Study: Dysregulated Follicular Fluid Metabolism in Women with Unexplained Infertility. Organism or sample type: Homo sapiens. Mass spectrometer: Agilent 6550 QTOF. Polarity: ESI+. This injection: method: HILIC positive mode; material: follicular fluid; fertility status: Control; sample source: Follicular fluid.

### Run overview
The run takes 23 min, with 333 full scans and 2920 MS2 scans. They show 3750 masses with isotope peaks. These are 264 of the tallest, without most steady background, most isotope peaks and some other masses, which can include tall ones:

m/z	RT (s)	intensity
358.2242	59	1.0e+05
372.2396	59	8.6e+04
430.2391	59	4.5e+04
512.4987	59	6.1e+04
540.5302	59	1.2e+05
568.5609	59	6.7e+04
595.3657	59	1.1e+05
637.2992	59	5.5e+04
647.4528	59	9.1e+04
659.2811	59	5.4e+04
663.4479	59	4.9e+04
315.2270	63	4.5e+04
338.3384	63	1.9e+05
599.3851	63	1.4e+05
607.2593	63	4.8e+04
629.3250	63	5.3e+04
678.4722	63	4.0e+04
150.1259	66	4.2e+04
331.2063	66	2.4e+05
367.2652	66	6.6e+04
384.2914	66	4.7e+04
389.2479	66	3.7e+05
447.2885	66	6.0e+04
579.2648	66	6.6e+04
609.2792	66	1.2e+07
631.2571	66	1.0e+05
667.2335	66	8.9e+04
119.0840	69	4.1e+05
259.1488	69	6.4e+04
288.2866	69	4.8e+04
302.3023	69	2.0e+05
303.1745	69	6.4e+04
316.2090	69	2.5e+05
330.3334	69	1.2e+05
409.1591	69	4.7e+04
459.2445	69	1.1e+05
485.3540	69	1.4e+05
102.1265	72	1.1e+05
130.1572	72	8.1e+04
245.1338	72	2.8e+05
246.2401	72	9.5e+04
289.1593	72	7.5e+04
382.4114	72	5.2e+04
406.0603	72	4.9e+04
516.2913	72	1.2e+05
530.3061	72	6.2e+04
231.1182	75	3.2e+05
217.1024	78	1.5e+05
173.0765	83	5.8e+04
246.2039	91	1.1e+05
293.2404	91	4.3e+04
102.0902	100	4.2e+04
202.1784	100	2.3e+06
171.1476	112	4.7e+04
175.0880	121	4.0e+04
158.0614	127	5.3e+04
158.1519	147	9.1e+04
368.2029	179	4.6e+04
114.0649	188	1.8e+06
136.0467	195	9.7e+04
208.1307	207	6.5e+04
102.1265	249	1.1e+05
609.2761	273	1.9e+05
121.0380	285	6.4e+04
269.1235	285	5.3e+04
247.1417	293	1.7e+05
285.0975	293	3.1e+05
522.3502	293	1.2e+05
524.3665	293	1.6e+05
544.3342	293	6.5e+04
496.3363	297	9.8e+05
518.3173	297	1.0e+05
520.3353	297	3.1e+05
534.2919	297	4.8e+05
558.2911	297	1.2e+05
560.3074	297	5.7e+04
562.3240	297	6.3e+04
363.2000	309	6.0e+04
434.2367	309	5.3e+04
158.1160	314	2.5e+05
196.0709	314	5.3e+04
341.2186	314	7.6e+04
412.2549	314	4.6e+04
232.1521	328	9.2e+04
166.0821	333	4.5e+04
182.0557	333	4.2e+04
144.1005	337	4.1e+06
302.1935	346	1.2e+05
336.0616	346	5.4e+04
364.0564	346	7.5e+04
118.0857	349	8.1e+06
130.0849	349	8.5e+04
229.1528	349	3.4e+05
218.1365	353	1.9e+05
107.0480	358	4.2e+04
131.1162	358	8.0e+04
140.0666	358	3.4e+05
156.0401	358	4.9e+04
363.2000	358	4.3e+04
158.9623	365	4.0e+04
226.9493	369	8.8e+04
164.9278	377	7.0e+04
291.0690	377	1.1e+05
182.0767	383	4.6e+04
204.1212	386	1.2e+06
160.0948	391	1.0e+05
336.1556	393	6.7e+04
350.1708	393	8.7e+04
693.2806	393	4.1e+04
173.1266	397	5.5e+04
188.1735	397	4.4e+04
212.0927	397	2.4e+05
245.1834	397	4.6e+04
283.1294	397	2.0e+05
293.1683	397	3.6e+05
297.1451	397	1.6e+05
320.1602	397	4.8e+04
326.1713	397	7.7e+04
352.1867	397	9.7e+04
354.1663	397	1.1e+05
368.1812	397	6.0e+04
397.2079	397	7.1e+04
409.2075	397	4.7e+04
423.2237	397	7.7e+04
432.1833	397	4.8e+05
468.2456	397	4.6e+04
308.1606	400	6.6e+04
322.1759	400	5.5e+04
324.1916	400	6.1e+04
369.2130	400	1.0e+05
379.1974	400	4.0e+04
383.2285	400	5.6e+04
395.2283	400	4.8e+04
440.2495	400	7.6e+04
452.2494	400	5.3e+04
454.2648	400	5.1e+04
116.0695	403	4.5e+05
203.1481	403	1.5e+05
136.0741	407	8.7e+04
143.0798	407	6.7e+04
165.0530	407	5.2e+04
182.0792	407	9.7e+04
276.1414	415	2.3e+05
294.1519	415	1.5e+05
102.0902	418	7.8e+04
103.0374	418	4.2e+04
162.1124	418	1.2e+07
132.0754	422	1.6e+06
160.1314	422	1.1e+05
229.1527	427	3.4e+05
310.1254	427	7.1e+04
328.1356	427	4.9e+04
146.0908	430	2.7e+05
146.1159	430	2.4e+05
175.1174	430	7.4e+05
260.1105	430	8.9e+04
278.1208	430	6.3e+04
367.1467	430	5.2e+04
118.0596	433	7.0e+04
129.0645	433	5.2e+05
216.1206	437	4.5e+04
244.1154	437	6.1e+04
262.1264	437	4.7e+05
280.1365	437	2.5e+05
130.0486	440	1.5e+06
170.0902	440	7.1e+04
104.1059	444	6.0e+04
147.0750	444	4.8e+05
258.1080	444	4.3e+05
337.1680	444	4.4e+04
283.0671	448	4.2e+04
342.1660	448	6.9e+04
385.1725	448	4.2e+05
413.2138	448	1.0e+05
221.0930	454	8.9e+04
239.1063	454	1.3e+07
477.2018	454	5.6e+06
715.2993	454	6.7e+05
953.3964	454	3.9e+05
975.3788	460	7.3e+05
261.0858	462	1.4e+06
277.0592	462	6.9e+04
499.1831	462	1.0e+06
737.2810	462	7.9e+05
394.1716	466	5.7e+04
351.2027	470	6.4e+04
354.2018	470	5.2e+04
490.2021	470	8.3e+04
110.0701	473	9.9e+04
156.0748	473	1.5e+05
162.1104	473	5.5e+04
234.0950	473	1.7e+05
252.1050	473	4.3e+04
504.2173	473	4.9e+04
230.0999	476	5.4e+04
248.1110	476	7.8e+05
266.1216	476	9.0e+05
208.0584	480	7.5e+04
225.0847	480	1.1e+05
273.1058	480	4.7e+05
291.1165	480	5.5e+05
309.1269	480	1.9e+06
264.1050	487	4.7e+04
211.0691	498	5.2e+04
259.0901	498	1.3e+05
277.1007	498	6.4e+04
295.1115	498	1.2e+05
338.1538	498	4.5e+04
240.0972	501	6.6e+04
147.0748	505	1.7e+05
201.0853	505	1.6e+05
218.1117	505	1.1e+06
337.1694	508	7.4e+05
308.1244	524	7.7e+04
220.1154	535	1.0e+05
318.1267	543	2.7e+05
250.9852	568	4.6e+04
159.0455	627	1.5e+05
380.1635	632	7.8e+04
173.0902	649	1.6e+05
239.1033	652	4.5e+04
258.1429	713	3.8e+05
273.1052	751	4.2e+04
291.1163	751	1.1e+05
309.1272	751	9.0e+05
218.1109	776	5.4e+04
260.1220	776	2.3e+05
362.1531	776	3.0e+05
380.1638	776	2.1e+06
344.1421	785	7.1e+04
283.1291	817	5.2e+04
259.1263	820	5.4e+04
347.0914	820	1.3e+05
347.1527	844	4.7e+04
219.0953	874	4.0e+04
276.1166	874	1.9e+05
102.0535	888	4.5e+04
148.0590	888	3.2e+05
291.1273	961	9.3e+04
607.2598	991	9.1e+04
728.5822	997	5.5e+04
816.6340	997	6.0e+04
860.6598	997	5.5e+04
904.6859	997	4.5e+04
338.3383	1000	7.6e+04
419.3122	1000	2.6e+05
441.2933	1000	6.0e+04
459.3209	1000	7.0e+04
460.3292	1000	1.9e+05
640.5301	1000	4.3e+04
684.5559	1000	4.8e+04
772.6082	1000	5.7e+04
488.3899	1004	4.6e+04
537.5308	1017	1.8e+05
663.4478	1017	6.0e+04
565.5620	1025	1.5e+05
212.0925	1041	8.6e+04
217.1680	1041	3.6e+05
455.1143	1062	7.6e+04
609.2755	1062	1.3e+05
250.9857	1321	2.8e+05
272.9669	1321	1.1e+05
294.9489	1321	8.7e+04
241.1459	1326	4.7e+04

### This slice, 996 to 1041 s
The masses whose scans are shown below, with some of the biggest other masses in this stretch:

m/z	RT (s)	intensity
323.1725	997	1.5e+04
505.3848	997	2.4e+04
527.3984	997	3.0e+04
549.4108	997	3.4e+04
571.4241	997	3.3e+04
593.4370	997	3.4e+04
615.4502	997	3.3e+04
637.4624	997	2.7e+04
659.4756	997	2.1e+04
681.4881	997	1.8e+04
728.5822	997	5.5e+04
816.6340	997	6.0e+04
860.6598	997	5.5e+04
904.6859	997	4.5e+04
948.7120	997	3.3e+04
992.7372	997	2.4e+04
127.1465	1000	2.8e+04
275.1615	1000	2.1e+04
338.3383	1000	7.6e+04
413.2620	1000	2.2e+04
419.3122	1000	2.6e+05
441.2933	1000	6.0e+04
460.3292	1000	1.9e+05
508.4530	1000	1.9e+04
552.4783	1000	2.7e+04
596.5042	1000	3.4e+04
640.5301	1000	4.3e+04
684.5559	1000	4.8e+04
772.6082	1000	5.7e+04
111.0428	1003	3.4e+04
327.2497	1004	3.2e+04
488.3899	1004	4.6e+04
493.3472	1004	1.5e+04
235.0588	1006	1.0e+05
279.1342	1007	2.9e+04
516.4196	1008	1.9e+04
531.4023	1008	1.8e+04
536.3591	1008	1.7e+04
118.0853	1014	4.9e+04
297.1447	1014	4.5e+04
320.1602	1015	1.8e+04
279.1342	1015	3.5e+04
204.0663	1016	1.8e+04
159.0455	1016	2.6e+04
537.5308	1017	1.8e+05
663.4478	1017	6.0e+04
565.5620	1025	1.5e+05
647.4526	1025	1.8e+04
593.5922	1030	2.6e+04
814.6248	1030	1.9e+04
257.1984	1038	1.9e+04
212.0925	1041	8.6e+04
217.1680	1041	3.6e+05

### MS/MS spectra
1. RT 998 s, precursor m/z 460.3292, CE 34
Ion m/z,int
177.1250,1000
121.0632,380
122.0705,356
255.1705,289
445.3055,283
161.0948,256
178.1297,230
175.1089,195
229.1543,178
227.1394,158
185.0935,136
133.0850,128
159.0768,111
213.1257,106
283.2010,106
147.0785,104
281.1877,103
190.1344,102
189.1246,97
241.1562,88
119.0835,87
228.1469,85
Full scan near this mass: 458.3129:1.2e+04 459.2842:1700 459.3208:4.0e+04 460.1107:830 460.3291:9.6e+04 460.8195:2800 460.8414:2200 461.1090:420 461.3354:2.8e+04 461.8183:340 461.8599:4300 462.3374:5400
Ranked ion formulas (unconfirmed): C30H42N3O+ 0.64. The first would be C30H41N3O as [M+H]+. If C30H42N3O+: peaks explained: 281.1877 C20H25O+, 241.1562 C17H21O+, 228.1469 C14H18N3+, 213.1257 C15H17O+, 177.1250 C12H17O+, 161.0948 C11H13O+, 147.0785 C10H11O+, 122.0705 C6H8N3+, 121.0632 C8H9O+.

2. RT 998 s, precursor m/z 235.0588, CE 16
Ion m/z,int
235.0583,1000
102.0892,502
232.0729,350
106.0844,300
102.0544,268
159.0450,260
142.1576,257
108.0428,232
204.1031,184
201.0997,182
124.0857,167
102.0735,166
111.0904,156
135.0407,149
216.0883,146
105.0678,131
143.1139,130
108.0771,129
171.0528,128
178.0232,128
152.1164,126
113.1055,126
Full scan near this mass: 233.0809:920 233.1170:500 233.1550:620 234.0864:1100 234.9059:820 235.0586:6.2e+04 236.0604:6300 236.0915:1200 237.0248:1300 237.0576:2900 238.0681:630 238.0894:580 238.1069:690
By mass alone: 124.0857 C6H10N3+, 102.0544 C4H8NO2+.

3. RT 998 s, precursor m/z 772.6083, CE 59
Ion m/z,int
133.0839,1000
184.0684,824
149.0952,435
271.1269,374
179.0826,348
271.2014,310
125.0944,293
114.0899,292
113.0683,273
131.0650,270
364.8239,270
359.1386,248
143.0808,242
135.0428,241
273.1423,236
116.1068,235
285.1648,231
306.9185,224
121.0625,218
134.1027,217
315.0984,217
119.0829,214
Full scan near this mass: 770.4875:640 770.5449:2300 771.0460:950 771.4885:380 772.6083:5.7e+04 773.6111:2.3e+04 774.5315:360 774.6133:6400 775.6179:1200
By mass alone: 149.0952 C10H13O+, 116.1068 C6H14NO+.

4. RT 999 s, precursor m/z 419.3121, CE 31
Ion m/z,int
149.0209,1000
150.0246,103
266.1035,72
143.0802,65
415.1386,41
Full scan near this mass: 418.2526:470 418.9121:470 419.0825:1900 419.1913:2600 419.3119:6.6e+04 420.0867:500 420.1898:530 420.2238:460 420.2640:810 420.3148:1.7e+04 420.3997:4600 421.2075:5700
Best ion formula, uncertain: C26H43O4+. This scan alone may not settle the call. Much of the strong signal is not assigned to this ion.

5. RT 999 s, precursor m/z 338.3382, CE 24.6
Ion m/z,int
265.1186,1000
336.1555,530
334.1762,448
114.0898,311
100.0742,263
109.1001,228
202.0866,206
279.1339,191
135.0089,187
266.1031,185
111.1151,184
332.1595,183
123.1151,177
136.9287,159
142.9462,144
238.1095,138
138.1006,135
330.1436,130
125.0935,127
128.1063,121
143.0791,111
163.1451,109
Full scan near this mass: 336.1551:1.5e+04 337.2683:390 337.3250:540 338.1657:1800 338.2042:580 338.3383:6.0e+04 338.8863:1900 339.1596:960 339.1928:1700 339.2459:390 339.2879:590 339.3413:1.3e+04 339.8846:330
Composition C22H44NO+; not identified further. This scan alone may not settle the call. Much of the strong signal is not assigned to this ion.

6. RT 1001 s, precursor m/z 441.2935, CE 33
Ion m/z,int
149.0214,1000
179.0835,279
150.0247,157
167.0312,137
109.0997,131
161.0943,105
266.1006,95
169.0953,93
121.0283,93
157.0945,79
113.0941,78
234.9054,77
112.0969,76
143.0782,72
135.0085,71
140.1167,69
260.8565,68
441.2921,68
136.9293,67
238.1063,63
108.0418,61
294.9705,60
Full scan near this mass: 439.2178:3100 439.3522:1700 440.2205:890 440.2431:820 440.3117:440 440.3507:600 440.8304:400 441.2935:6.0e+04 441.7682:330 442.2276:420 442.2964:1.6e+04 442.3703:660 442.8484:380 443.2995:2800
Best ion formula, uncertain: C26H42NaO4+. Another ion of the same compound would help confirm this. (p = 0.80).
Peak formulas, by exact mass:
- m/z 109.0997 C8H13+
- m/z 121.0283 C7H5O2+
- m/z 149.0214 C8H5O3+
- m/z 161.0943 C11H13O+
- m/z 179.0835 C14H11+
- m/z 441.2921 C26H42NaO4+ precursor

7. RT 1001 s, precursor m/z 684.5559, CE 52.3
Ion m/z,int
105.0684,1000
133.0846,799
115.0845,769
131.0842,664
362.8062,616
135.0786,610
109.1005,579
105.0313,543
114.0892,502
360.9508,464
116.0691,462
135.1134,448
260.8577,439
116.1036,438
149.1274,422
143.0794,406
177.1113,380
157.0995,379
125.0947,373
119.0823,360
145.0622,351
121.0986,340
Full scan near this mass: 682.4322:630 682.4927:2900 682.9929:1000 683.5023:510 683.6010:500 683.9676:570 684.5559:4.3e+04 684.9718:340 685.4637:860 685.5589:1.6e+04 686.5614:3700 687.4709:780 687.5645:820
Best ion formula, uncertain: C36H78NO10+. This spectrum alone may not be enough to confirm it.

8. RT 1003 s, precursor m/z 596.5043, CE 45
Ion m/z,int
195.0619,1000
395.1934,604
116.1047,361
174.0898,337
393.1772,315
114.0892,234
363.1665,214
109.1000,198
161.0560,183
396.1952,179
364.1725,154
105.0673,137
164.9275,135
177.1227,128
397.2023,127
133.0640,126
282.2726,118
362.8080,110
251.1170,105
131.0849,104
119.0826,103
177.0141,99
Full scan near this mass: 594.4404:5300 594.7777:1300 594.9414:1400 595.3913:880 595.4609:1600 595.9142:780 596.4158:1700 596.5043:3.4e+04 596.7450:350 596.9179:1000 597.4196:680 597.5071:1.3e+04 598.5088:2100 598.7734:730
By mass alone: 131.0849 C10H11+, 109.1000 C8H13+.

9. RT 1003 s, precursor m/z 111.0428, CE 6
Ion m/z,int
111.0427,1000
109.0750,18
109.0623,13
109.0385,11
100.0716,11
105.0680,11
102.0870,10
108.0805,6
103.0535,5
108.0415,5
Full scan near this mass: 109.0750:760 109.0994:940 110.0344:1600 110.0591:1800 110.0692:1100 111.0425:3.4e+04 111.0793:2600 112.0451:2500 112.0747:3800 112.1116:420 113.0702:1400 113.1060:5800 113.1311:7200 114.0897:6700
Best ion formula, uncertain: C6H7O2+. May be an in-source fragment.

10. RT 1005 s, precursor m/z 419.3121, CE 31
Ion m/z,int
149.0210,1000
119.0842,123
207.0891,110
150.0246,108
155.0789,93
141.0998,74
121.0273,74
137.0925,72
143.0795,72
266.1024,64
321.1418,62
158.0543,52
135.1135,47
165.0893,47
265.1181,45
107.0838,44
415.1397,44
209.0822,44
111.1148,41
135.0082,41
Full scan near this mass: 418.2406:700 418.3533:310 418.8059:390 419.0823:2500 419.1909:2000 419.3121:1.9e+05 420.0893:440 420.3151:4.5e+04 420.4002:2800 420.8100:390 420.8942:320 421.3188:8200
Best ion formula, uncertain: C26H43O4+. This scan alone may not settle the call. Much of the strong signal is not assigned to this ion.

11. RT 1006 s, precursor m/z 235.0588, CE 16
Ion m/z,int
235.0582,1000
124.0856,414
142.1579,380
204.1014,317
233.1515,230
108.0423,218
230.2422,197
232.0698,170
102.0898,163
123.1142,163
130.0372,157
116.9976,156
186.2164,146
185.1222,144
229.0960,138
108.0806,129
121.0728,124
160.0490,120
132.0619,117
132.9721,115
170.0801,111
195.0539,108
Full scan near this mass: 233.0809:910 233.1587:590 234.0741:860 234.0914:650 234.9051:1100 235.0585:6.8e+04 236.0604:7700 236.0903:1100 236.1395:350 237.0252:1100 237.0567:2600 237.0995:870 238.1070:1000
By mass alone: 170.0801 C8H12NO3+, 124.0856 C6H10N3+.

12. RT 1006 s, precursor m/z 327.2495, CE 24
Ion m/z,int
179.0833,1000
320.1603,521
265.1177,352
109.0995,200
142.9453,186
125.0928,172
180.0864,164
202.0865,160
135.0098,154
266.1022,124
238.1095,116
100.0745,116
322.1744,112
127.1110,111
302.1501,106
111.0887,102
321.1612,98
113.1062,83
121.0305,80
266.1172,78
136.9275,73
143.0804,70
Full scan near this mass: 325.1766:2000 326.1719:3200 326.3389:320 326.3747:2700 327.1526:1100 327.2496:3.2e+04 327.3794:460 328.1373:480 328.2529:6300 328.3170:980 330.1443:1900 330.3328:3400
By mass alone: 127.1110 C8H15O+, 113.1062 C6H13N2+, 109.0995 C8H13+.

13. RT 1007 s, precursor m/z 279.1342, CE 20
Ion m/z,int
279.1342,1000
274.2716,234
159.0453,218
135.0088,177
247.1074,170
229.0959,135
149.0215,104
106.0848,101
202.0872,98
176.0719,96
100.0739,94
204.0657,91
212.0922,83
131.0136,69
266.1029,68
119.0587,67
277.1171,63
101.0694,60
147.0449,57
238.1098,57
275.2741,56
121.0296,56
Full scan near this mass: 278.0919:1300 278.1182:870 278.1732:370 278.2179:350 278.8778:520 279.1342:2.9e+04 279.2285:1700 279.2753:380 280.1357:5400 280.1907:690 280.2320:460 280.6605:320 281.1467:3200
Precursor loses CH4O to 247.1074. By mass alone: 119.0587 C7H7N2+, 106.0848 C4H12NO2+, 101.0694 C4H9N2O+.

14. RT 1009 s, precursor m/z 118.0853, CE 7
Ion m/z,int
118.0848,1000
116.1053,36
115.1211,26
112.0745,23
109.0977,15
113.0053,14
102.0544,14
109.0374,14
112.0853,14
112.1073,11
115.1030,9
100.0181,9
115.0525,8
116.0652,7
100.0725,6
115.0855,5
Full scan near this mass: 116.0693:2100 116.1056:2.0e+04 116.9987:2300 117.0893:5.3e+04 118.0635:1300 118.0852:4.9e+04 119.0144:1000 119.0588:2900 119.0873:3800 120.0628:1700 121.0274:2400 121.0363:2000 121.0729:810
Composition C5H12NO2+; not identified further.

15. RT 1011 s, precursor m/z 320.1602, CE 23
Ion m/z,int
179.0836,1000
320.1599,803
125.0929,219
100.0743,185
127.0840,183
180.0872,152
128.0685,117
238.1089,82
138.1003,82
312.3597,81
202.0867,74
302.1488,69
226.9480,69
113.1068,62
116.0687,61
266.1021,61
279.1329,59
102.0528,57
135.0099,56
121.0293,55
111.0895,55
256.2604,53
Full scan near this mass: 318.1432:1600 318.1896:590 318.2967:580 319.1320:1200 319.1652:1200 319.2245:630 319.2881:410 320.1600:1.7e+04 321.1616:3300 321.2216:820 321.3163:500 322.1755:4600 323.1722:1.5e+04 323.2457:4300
By mass alone: 116.0687 C5H10NO2+, 113.1068 C6H13N2+.

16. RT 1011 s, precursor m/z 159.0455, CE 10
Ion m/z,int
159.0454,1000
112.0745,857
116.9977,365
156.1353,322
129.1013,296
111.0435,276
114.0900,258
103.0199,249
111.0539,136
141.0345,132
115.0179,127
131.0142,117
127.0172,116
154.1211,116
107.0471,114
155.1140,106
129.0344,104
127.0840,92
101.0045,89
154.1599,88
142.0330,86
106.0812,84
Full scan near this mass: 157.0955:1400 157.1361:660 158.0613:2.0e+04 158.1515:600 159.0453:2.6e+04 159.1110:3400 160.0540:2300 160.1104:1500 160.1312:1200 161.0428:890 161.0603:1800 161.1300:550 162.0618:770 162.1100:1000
Precursor loses H2O to 141.0345, C2H4 to 131.0142, C3H6 to 116.9977, CH4S to 111.0435. By mass alone: 111.0539 C5H7N2O+, 111.0435 C6H7O2+.

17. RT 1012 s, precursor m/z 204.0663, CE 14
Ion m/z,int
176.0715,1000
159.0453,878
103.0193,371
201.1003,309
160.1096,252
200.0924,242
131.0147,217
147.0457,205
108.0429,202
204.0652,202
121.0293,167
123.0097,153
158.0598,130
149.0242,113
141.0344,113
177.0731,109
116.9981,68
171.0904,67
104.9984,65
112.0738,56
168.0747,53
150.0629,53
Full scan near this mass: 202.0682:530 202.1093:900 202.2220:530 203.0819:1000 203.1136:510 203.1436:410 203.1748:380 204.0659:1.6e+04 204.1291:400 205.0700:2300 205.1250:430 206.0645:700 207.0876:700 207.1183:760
Precursor loses CO to 176.0715, CH3NO to 159.0453, CH2O2 to 158.0598.

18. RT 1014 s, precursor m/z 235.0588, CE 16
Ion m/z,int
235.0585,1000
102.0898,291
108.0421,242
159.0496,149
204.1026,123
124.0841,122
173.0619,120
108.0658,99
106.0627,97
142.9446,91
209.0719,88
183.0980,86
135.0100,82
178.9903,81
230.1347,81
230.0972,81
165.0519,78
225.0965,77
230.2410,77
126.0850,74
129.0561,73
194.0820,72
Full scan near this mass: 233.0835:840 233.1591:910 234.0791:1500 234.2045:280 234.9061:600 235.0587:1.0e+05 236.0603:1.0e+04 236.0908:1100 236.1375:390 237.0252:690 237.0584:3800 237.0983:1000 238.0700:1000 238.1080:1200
No confident match or formula.

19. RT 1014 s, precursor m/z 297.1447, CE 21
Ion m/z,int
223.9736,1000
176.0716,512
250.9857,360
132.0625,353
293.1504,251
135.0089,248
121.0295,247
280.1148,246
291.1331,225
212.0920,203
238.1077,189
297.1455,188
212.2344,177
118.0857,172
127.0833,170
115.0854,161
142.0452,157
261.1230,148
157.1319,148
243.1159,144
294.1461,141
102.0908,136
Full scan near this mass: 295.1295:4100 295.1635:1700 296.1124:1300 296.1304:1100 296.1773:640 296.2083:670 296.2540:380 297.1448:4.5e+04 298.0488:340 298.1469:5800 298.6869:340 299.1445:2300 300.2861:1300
Precursor loses 2 H2O to 261.1230. By mass alone: 118.0857 C5H12NO2+, 115.0854 C5H11N2O+, 102.0908 C5H12NO+.

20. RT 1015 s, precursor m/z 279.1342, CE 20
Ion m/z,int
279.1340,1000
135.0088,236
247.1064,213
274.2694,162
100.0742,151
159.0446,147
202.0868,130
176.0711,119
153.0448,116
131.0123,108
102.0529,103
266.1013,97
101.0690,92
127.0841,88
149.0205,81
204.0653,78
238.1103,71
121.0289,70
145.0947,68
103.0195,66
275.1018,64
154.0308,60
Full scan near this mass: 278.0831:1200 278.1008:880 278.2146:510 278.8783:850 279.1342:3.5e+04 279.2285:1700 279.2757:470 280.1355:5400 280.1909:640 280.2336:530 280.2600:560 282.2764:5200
Unknown.

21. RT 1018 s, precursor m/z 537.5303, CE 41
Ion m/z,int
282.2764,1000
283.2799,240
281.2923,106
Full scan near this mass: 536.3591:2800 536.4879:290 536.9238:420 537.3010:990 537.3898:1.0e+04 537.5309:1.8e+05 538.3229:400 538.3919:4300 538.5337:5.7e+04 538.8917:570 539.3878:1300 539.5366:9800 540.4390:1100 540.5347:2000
Tentatively N-[2-(hexadecanoylamino)ethyl]hexadecanamide, CCCCCCCCCCCCCCCC(=O)NCCNC(=O)CCCCCCCCCCCCCCC or a related isomer (C34H68N2O2, [M+H]+). (p = 0.67). Likely class: Fatty Acyls.
Peak formulas, by exact mass:
- m/z 281.2923 C18H37N2+
- m/z 282.2764 C18H36NO+

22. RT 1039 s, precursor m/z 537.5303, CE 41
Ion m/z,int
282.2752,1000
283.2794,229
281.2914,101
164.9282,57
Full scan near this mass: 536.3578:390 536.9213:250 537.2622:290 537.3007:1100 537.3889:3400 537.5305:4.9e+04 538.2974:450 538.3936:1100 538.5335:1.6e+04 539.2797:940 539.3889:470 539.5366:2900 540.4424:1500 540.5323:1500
Tentatively N-[2-(hexadecanoylamino)ethyl]hexadecanamide, CCCCCCCCCCCCCCCC(=O)NCCNC(=O)CCCCCCCCCCCCCCC or a related isomer (C34H68N2O2, [M+H]+). (p = 0.63). Likely class: Fatty Acyls.
Peak formulas, by exact mass:
- m/z 281.2914 C18H37N2+
- m/z 282.2752 C18H36NO+

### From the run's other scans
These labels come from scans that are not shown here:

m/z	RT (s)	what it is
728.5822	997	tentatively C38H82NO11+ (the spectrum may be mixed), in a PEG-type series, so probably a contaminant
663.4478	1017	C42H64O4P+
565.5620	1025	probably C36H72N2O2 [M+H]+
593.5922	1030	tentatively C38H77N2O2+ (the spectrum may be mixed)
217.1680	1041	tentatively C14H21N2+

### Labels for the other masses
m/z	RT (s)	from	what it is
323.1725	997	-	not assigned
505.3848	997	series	probably an ethoxylated polymer, one of a series 44.026 Da apart in neutral mass
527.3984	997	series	probably an ethoxylated polymer, one of a series 44.026 Da apart in neutral mass
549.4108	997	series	probably an ethoxylated polymer, one of a series 44.026 Da apart in neutral mass
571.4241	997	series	probably an ethoxylated polymer, one of a series 44.026 Da apart in neutral mass
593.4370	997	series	probably an ethoxylated polymer, one of a series 44.026 Da apart in neutral mass
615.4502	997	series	probably an ethoxylated polymer, one of a series 44.026 Da apart in neutral mass
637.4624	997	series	probably an ethoxylated polymer, one of a series 44.026 Da apart in neutral mass
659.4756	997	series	probably an ethoxylated polymer, one of a series 44.026 Da apart in neutral mass
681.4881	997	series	probably an ethoxylated polymer, one of a series 44.026 Da apart in neutral mass
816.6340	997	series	probably an ethoxylated polymer, one of a series 44.026 Da apart in neutral mass
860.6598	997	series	probably an ethoxylated polymer, one of a series 44.026 Da apart in neutral mass
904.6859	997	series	probably an ethoxylated polymer, one of a series 44.026 Da apart in neutral mass
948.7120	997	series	probably an ethoxylated polymer, one of a series 44.026 Da apart in neutral mass
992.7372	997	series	probably an ethoxylated polymer, one of a series 44.026 Da apart in neutral mass
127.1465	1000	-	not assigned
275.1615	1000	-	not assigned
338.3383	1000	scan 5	probably C22H44NO+ (the spectrum may be mixed)
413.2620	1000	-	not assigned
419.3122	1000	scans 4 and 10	tentatively C26H43O4+ (the spectrum may be mixed)
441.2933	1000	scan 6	tentatively C26H42NaO4+
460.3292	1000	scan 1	not assigned
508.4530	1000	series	probably an ethoxylated polymer, one of a series 44.026 Da apart in neutral mass
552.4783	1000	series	probably an ethoxylated polymer, one of a series 44.026 Da apart in neutral mass
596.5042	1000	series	probably an ethoxylated polymer, one of a series 44.026 Da apart in neutral mass
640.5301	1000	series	probably an ethoxylated polymer, one of a series 44.026 Da apart in neutral mass
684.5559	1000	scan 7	tentatively C36H78NO10+, in a PEG-type series, so probably a contaminant
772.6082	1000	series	probably an ethoxylated polymer, one of a series 44.026 Da apart in neutral mass
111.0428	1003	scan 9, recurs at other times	tentatively C6H7O2+ (perhaps background, or a peak's tail)
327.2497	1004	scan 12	not assigned
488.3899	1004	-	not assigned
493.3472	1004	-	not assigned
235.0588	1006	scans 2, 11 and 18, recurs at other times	not assigned (perhaps background, or a peak's tail)
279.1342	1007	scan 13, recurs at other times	not assigned (perhaps background, or a peak's tail)
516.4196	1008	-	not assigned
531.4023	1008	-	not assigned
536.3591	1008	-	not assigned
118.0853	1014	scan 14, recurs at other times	probably C5H12NO2+ (perhaps background, or a peak's tail)
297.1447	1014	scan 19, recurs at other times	not assigned (perhaps background, or a peak's tail)
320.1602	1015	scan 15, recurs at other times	not assigned (perhaps background, or a peak's tail)
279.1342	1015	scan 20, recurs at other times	not assigned (perhaps background, or a peak's tail)
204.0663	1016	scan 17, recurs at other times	not assigned (perhaps background, or a peak's tail)
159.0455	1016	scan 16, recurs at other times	not assigned (perhaps background, or a peak's tail)
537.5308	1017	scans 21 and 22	tentatively N-[2-(hexadecanoylamino)ethyl]hexadecanamide or an isomer, C34H68N2O2 [M+H]+, usually a lab contaminant
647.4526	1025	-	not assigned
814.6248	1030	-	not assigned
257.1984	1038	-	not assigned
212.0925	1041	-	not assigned